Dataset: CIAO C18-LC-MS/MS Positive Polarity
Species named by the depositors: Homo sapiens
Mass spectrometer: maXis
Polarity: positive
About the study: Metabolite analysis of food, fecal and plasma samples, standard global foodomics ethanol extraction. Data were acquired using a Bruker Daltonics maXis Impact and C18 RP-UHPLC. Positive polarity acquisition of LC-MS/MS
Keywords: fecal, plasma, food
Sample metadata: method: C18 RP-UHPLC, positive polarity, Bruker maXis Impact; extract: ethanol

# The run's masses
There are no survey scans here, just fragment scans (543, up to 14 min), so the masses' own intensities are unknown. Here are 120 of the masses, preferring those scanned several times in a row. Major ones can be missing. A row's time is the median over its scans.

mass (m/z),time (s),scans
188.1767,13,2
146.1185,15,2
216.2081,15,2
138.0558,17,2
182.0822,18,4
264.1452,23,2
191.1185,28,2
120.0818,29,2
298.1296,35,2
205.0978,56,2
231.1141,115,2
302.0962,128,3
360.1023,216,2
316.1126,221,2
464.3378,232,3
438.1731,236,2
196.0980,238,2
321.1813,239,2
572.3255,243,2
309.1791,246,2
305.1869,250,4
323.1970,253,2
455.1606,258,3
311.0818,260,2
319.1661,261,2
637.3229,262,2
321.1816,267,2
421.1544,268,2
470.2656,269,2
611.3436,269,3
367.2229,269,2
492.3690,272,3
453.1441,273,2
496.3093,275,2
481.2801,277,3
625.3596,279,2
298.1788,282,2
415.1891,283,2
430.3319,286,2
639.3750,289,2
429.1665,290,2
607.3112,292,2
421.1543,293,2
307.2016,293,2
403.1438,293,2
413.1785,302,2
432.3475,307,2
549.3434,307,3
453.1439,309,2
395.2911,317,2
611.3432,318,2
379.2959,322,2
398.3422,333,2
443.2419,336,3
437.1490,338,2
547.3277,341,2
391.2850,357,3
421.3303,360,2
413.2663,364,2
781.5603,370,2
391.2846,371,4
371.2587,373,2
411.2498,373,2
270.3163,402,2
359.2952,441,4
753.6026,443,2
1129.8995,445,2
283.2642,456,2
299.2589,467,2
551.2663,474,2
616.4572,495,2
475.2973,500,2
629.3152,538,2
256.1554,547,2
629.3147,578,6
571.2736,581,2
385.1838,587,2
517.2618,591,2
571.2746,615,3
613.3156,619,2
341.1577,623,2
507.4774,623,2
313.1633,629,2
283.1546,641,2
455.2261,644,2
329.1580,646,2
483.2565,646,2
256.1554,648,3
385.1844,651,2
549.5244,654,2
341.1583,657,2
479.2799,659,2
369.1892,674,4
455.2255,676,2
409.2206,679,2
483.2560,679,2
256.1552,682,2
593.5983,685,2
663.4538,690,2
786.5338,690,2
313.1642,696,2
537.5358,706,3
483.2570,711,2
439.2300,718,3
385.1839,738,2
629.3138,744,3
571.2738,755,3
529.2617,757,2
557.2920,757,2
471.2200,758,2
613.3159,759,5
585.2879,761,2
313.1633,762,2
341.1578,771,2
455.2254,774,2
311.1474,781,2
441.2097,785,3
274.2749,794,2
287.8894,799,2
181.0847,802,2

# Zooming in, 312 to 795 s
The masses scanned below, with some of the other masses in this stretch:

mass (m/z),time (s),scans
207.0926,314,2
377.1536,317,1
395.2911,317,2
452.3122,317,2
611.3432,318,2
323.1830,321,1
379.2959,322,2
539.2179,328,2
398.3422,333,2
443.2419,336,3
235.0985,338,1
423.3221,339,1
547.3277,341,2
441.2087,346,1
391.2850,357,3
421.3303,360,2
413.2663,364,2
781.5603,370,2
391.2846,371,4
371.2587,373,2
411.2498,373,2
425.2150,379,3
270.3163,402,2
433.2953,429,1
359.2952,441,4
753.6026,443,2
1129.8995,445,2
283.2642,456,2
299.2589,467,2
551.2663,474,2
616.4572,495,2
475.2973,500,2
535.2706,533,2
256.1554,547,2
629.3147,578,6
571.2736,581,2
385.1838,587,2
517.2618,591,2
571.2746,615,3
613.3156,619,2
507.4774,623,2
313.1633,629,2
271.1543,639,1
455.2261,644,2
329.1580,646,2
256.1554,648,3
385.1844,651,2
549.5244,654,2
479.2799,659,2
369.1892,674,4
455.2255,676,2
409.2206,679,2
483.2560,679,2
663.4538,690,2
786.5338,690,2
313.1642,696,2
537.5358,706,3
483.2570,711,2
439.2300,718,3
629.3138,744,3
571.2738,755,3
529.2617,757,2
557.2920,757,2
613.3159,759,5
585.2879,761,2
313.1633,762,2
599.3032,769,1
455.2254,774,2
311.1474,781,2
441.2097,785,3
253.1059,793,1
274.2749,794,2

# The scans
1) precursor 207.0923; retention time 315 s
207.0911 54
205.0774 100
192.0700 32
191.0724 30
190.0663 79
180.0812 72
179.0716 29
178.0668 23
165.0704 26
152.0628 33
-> Mass differences fit NH3 to 190.0663, HCN to 180.0812. Formula candidates: C14H11N2+, score 0.98. The first would be C14H10N2 as [M+H]+. Under C14H11N2+: assigned product ions: 190.0663 C14H8N+, 180.0812 C13H10N+, 178.0668 C13H8N+, 165.0704 C13H9+.

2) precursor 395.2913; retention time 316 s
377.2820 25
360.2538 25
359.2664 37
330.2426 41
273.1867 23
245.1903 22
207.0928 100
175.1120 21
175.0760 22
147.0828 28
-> Ion formula probably C22H39N2O4+. This scan alone may not settle the call.

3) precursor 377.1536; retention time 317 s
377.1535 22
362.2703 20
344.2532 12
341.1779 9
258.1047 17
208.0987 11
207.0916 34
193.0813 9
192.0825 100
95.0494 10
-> Formula candidates: C19H25N2O4S+, score 0.20.

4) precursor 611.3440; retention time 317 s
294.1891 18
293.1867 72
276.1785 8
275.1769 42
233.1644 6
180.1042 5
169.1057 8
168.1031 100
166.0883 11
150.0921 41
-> C33H47N4O7+; most likely C33H46N4O7 as [M+H]+. No structure assigned. Likely class: Tetrapyrroles and derivatives.
Annotated peaks:
  150.0921 C9H12NO+
  166.0883 C9H12NO2+
  168.1031 C9H14NO2+
  275.1769 C16H23N2O2+
  293.1867 C16H25N2O3+

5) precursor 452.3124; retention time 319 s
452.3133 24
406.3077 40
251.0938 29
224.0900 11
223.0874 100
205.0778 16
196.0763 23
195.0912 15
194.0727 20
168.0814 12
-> C24H42N3O5+; most likely C24H41N3O5 as [M+H]+. No structure assigned. This scan alone may not settle the call.
Annotated peaks:
  168.0814 C12H10N+
  194.0727 C12H8N3+
  195.0912 C10H13NO3+•
  196.0763 C13H10NO+
  205.0778 C14H9N2+
  223.0874 C14H11N2O+
  251.0938 C13H15O5+
  406.3077 C23H40N3O3+
  452.3133 C24H42N3O5+ precursor
Candidates for C24H41N3O5 [M+H]+, with the chance of each:
  O=C(O)CCCCCCCCCCCCCCCCC(=O)NC(Cc1cnc[nH]1)C(=O)O (in silico) (13%)
  none of these (87%)

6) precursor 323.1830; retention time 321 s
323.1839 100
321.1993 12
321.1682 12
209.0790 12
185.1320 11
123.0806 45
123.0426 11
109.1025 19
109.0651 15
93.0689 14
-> Low-mass fragments fit 109.1025 C8H13+. Formula candidates: C16H28NaO5+, score 0.22; C13H27N2O7+, score 0.15.

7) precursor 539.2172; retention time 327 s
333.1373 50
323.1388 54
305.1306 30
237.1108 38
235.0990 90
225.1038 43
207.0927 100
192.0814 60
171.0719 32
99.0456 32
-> Low-mass fragments fit 99.0456 C5H7O2+.

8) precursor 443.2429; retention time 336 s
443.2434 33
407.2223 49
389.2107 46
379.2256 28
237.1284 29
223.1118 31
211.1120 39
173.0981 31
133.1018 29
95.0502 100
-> C26H35O6+; most likely C26H34O6 as [M+H]+. No structure assigned.
Annotated peaks:
  95.0502 C6H7O+
  133.1018 C10H13+
  173.0981 C12H13O+
  211.1120 C15H15O+
  223.1118 C16H15O+
  237.1284 C17H17O+
  389.2107 C26H29O3+
  407.2223 C26H31O4+
  443.2434 C26H35O6+ precursor
Candidates for C26H34O6 [M+H]+, with the chance of each:
  CC12C(=O)CC3C(C)(C1=CCC2c1ccoc1)C(O)C1OCC2(C)C(O)CC(O)C3(C)C12 (18%)
  CC12CCC3C(C)(C(=O)CC4C(C)(C)C(O)CC(O)C34C)C1=CC(=O)OC2c1ccoc1 (in silico) (3%)
  none of these (79%)

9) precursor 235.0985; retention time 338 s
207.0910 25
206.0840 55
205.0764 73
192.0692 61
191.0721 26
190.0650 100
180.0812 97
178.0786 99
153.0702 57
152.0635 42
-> C14H11N4+; most likely C14H10N4 as [M+H]+. No structure assigned.

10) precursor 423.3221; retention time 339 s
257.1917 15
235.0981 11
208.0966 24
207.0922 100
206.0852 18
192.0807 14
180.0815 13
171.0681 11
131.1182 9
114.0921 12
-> Ion formula probably C24H43N2O4+.

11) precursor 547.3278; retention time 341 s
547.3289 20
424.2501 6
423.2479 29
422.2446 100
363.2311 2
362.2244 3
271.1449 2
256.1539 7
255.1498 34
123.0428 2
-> C32H43N4O4+; most likely C32H42N4O4 as [M+H]+. No structure assigned. Likely class: Tetrapyrroles and derivatives.
Annotated peaks:
  255.1498 C16H19N2O+
  422.2446 C25H32N3O3+
  547.3289 C32H43N4O4+ precursor

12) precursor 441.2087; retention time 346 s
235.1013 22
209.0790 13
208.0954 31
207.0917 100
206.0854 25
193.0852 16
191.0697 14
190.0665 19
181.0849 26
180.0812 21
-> No confident match or formula.

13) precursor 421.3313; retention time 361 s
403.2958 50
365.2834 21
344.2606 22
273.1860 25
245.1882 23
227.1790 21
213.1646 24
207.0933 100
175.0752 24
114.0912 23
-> No annotation.

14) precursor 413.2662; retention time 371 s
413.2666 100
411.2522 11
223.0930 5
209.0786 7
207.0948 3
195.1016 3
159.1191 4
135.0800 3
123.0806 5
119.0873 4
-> Ion formula probably C24H38NaO4+.
Annotated peaks:
  119.0873 C9H11+
  413.2666 C24H38NaO4+ precursor
Candidates for C24H38O4 [M+Na]+, with the chance of each:
  Apocholic acid, CC(CCC(=O)O)C1CCC2=C3CCC4CC(O)CCC4(C)C3CC(O)C21C (11%)
  none of these (89%)

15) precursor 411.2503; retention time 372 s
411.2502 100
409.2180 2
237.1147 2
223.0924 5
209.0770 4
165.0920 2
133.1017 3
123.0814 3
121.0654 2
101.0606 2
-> Ion formula probably C24H36NaO4+. This scan alone may not settle the call.
Annotated peaks:
  101.0606 C5H9O2+
  121.0654 C8H9O+
  133.1017 C10H13+
  165.0920 C10H13O2+
  411.2502 C24H36NaO4+ precursor

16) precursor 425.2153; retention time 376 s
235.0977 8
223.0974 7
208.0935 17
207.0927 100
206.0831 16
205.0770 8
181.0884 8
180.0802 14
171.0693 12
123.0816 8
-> Ion formula probably C20H34NaO8+. The call may need more than this one scan. Much of the strong signal is not assigned to this ion.

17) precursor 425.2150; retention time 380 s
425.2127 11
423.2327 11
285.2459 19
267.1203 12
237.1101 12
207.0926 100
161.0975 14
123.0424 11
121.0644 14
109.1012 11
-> Low-mass fragments fit 109.1012 C8H13+.

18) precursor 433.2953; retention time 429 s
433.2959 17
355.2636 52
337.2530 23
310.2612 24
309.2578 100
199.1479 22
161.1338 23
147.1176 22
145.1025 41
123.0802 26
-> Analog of 12-Ketolithocholic acid (CC(CCC(=O)O)C1CCC2C3CCC4CC(O)CCC4(C)C3CC(=O)C12C); mass difference +42.0106, +C2H2O. 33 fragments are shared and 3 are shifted. Ion C26H41O5+, neutral C26H40O5. The formula is firmer than the structure.
Annotated peaks:
  145.1025 C11H13+
  147.1176 C11H15+
  161.1338 C12H17+
  199.1479 C15H19+
  309.2578 C23H33+
  337.2530 C24H33O+
  355.2636 C24H35O2+
  433.2959 C26H41O5+ precursor

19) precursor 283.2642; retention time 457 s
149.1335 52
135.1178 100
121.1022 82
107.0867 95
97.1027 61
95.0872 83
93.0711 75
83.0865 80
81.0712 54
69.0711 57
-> C18H35O2+; most likely C18H34O2 as [M+H]+. No structure assigned. Likely class: Fatty Acyls.
Annotated peaks:
  69.0711 C5H9+
  81.0712 C6H9+
  83.0865 C6H11+
  93.0711 C7H9+
  97.1027 C7H13+
  107.0867 C8H11+
  121.1022 C9H13+
  135.1178 C10H15+
  149.1335 C11H17+

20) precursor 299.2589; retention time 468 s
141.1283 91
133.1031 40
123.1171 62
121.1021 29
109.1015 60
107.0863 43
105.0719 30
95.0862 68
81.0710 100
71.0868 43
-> Tentatively 10-Oxooctadecanoic acid, CCCCCCCCC(=O)CCCCCCCCC(=O)O (C18H34O3, [M+H]+). Likely class: Fatty Acyls.
Annotated peaks:
  71.0868 C5H11+
  81.0710 C6H9+
  95.0862 C7H11+
  107.0863 C8H11+
  109.1015 C8H13+
  121.1021 C9H13+
  123.1171 C9H15+
  141.1283 C9H17O+
Candidates for C18H34O3 [M+H]+, with the chance of each:
  10-Oxooctadecanoic acid, CCCCCCCCC(=O)CCCCCCCCC(=O)O (63%)
  none of these (37%)

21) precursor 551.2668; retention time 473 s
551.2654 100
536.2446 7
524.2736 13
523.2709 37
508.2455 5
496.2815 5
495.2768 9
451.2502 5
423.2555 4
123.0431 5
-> No confident match or formula.

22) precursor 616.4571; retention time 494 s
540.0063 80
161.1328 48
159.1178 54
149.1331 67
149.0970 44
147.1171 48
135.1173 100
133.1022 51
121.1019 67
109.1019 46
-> Low-mass fragments fit 161.1328 C12H17+, 159.1178 C12H15+, 149.1331 C11H17+, 147.1171 C11H15+, 135.1173 C10H15+, 133.1022 C10H13+, 121.1019 C9H13+, 109.1019 C8H13+.

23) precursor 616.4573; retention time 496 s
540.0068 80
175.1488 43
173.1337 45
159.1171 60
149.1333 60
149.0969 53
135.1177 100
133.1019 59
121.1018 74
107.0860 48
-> Low-mass fragments fit 173.1337 C13H17+, 159.1171 C12H15+, 149.1333 C11H17+, 135.1177 C10H15+, 133.1019 C10H13+, 121.1018 C9H13+, 107.0860 C8H11+.

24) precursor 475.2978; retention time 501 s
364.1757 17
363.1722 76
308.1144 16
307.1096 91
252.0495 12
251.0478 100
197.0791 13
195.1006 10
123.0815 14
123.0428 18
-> C28H44O4P+; most likely C28H43O4P as [M+H]+. No structure assigned. This scan alone may not settle the call.
Annotated peaks:
  251.0478 C12H12O4P+
  307.1096 C16H20O4P+
  363.1722 C20H28O4P+
Candidates for C28H43O4P [M+H]+, with the chance of each:
  bis(2,4-ditert-butylphenyl) hydrogen phosphate, CC(C)(C)c1ccc(OP(=O)(O)Oc2ccc(C(C)(C)C)cc2C(C)(C)C)c(C(C)(C)C)c1 (36%)
  bis(2,6-ditert-butylphenyl) hydrogen phosphate, CC(C)(C)c1cccc(C(C)(C)C)c1OP(=O)(O)Oc1c(C(C)(C)C)cccc1C(C)(C)C (5%)
  bis(4-tert-butylphenyl) 2-ethylhexyl phosphate, CCCCC(CC)COP(=O)(Oc1ccc(C(C)(C)C)cc1)Oc1ccc(C(C)(C)C)cc1 (3%)
  CC(C)(C)CC(C)(C)c1ccc(OP(=O)(O)Oc2ccc(C(C)(C)CC(C)(C)C)cc2)cc1 (3%)
  none of these (53%)

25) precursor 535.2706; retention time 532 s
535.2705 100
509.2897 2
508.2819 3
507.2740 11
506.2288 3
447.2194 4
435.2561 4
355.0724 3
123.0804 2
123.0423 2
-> No annotation.

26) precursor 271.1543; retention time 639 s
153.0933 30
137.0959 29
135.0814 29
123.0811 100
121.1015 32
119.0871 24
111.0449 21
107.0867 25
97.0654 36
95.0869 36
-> Ion formula C14H23O5+; adduct and structure open.
Annotated peaks:
  95.0869 C7H11+
  97.0654 C6H9O+
  107.0867 C8H11+
  111.0449 C6H7O2+
  119.0871 C9H11+
  121.1015 C9H13+
  135.0814 C9H11O+
  137.0959 C9H13O+

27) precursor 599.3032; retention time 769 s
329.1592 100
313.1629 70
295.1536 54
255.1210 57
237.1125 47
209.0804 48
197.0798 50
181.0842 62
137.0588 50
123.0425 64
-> Formula candidates: C28H48NaO12+, score 0.10.

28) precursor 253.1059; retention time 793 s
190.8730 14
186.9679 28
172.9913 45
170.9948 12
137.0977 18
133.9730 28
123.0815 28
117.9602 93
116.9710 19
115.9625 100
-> Low-mass fragments fit 137.0977 C9H13O+.

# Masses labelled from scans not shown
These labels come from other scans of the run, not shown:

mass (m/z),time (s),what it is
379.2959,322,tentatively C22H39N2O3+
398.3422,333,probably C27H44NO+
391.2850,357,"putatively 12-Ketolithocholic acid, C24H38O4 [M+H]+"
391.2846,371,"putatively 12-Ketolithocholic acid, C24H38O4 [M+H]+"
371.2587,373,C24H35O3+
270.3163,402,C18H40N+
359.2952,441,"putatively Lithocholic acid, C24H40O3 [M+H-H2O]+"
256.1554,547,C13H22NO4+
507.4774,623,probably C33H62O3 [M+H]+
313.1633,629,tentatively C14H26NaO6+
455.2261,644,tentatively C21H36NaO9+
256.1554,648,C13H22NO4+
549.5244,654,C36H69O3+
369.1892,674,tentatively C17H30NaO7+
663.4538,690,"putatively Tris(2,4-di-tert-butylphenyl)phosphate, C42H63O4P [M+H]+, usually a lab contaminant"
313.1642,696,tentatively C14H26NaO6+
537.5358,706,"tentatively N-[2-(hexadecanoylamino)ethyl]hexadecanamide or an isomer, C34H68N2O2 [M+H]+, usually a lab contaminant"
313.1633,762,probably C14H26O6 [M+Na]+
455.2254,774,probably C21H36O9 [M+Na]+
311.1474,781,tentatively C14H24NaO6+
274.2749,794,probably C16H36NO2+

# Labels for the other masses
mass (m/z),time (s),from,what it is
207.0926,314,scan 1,unlabelled
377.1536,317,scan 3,unlabelled
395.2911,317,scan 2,tentatively C22H39N2O4+
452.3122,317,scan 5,probably C24H41N3O5 [M+H]+
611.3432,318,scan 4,probably C33H46N4O7 [M+H]+
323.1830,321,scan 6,unlabelled
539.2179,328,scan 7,unlabelled
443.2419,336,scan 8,probably C26H34O6 [M+H]+
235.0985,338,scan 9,probably C14H10N4 [M+H]+
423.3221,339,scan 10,tentatively C24H43N2O4+
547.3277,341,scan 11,probably C32H42N4O4 [M+H]+
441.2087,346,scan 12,unlabelled
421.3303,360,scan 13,unlabelled
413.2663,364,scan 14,tentatively C24H38NaO4+
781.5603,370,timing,probably [2M+H]+ of the molecule that gives 391.2846 (putatively 12-Ketolithocholic acid)
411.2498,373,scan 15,tentatively C24H36NaO4+
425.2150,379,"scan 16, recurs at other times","tentatively C20H34NaO8+ (the spectrum may be mixed) (perhaps background, or a peak's tail)"
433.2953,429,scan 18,C26H41O5+
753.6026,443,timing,probably [2M+H]+ of the molecule that gives 359.2952 (putatively Lithocholic acid)
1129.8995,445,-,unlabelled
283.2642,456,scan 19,probably C18H34O2 [M+H]+
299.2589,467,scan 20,"tentatively 10-Oxooctadecanoic acid, C18H34O3 [M+H]+"
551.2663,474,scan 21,unlabelled
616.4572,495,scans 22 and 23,unlabelled
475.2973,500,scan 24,probably C28H43O4P [M+H]+
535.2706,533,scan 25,unlabelled
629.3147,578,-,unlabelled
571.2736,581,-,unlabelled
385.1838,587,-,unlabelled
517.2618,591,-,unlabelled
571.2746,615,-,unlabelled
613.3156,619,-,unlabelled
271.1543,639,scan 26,C14H23O5+
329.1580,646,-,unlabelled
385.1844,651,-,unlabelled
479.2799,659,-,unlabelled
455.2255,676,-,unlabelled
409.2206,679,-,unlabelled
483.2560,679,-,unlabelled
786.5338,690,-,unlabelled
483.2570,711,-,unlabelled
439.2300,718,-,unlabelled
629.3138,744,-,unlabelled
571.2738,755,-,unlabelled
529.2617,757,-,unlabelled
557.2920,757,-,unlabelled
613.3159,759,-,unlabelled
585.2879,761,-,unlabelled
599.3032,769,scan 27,unlabelled
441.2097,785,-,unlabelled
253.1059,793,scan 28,unlabelled

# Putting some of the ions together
- At 371 s, 2 masses probably come from one molecule, putatively 12-Ketolithocholic acid (C24H38O4): 391.2846 [M+H]+ and 781.5603 [2M+H]+.
- At 441 s, 2 masses probably come from one molecule, putatively Lithocholic acid (C24H40O3): 359.2952 [M+H-H2O]+ and 753.6026 [2M+H]+.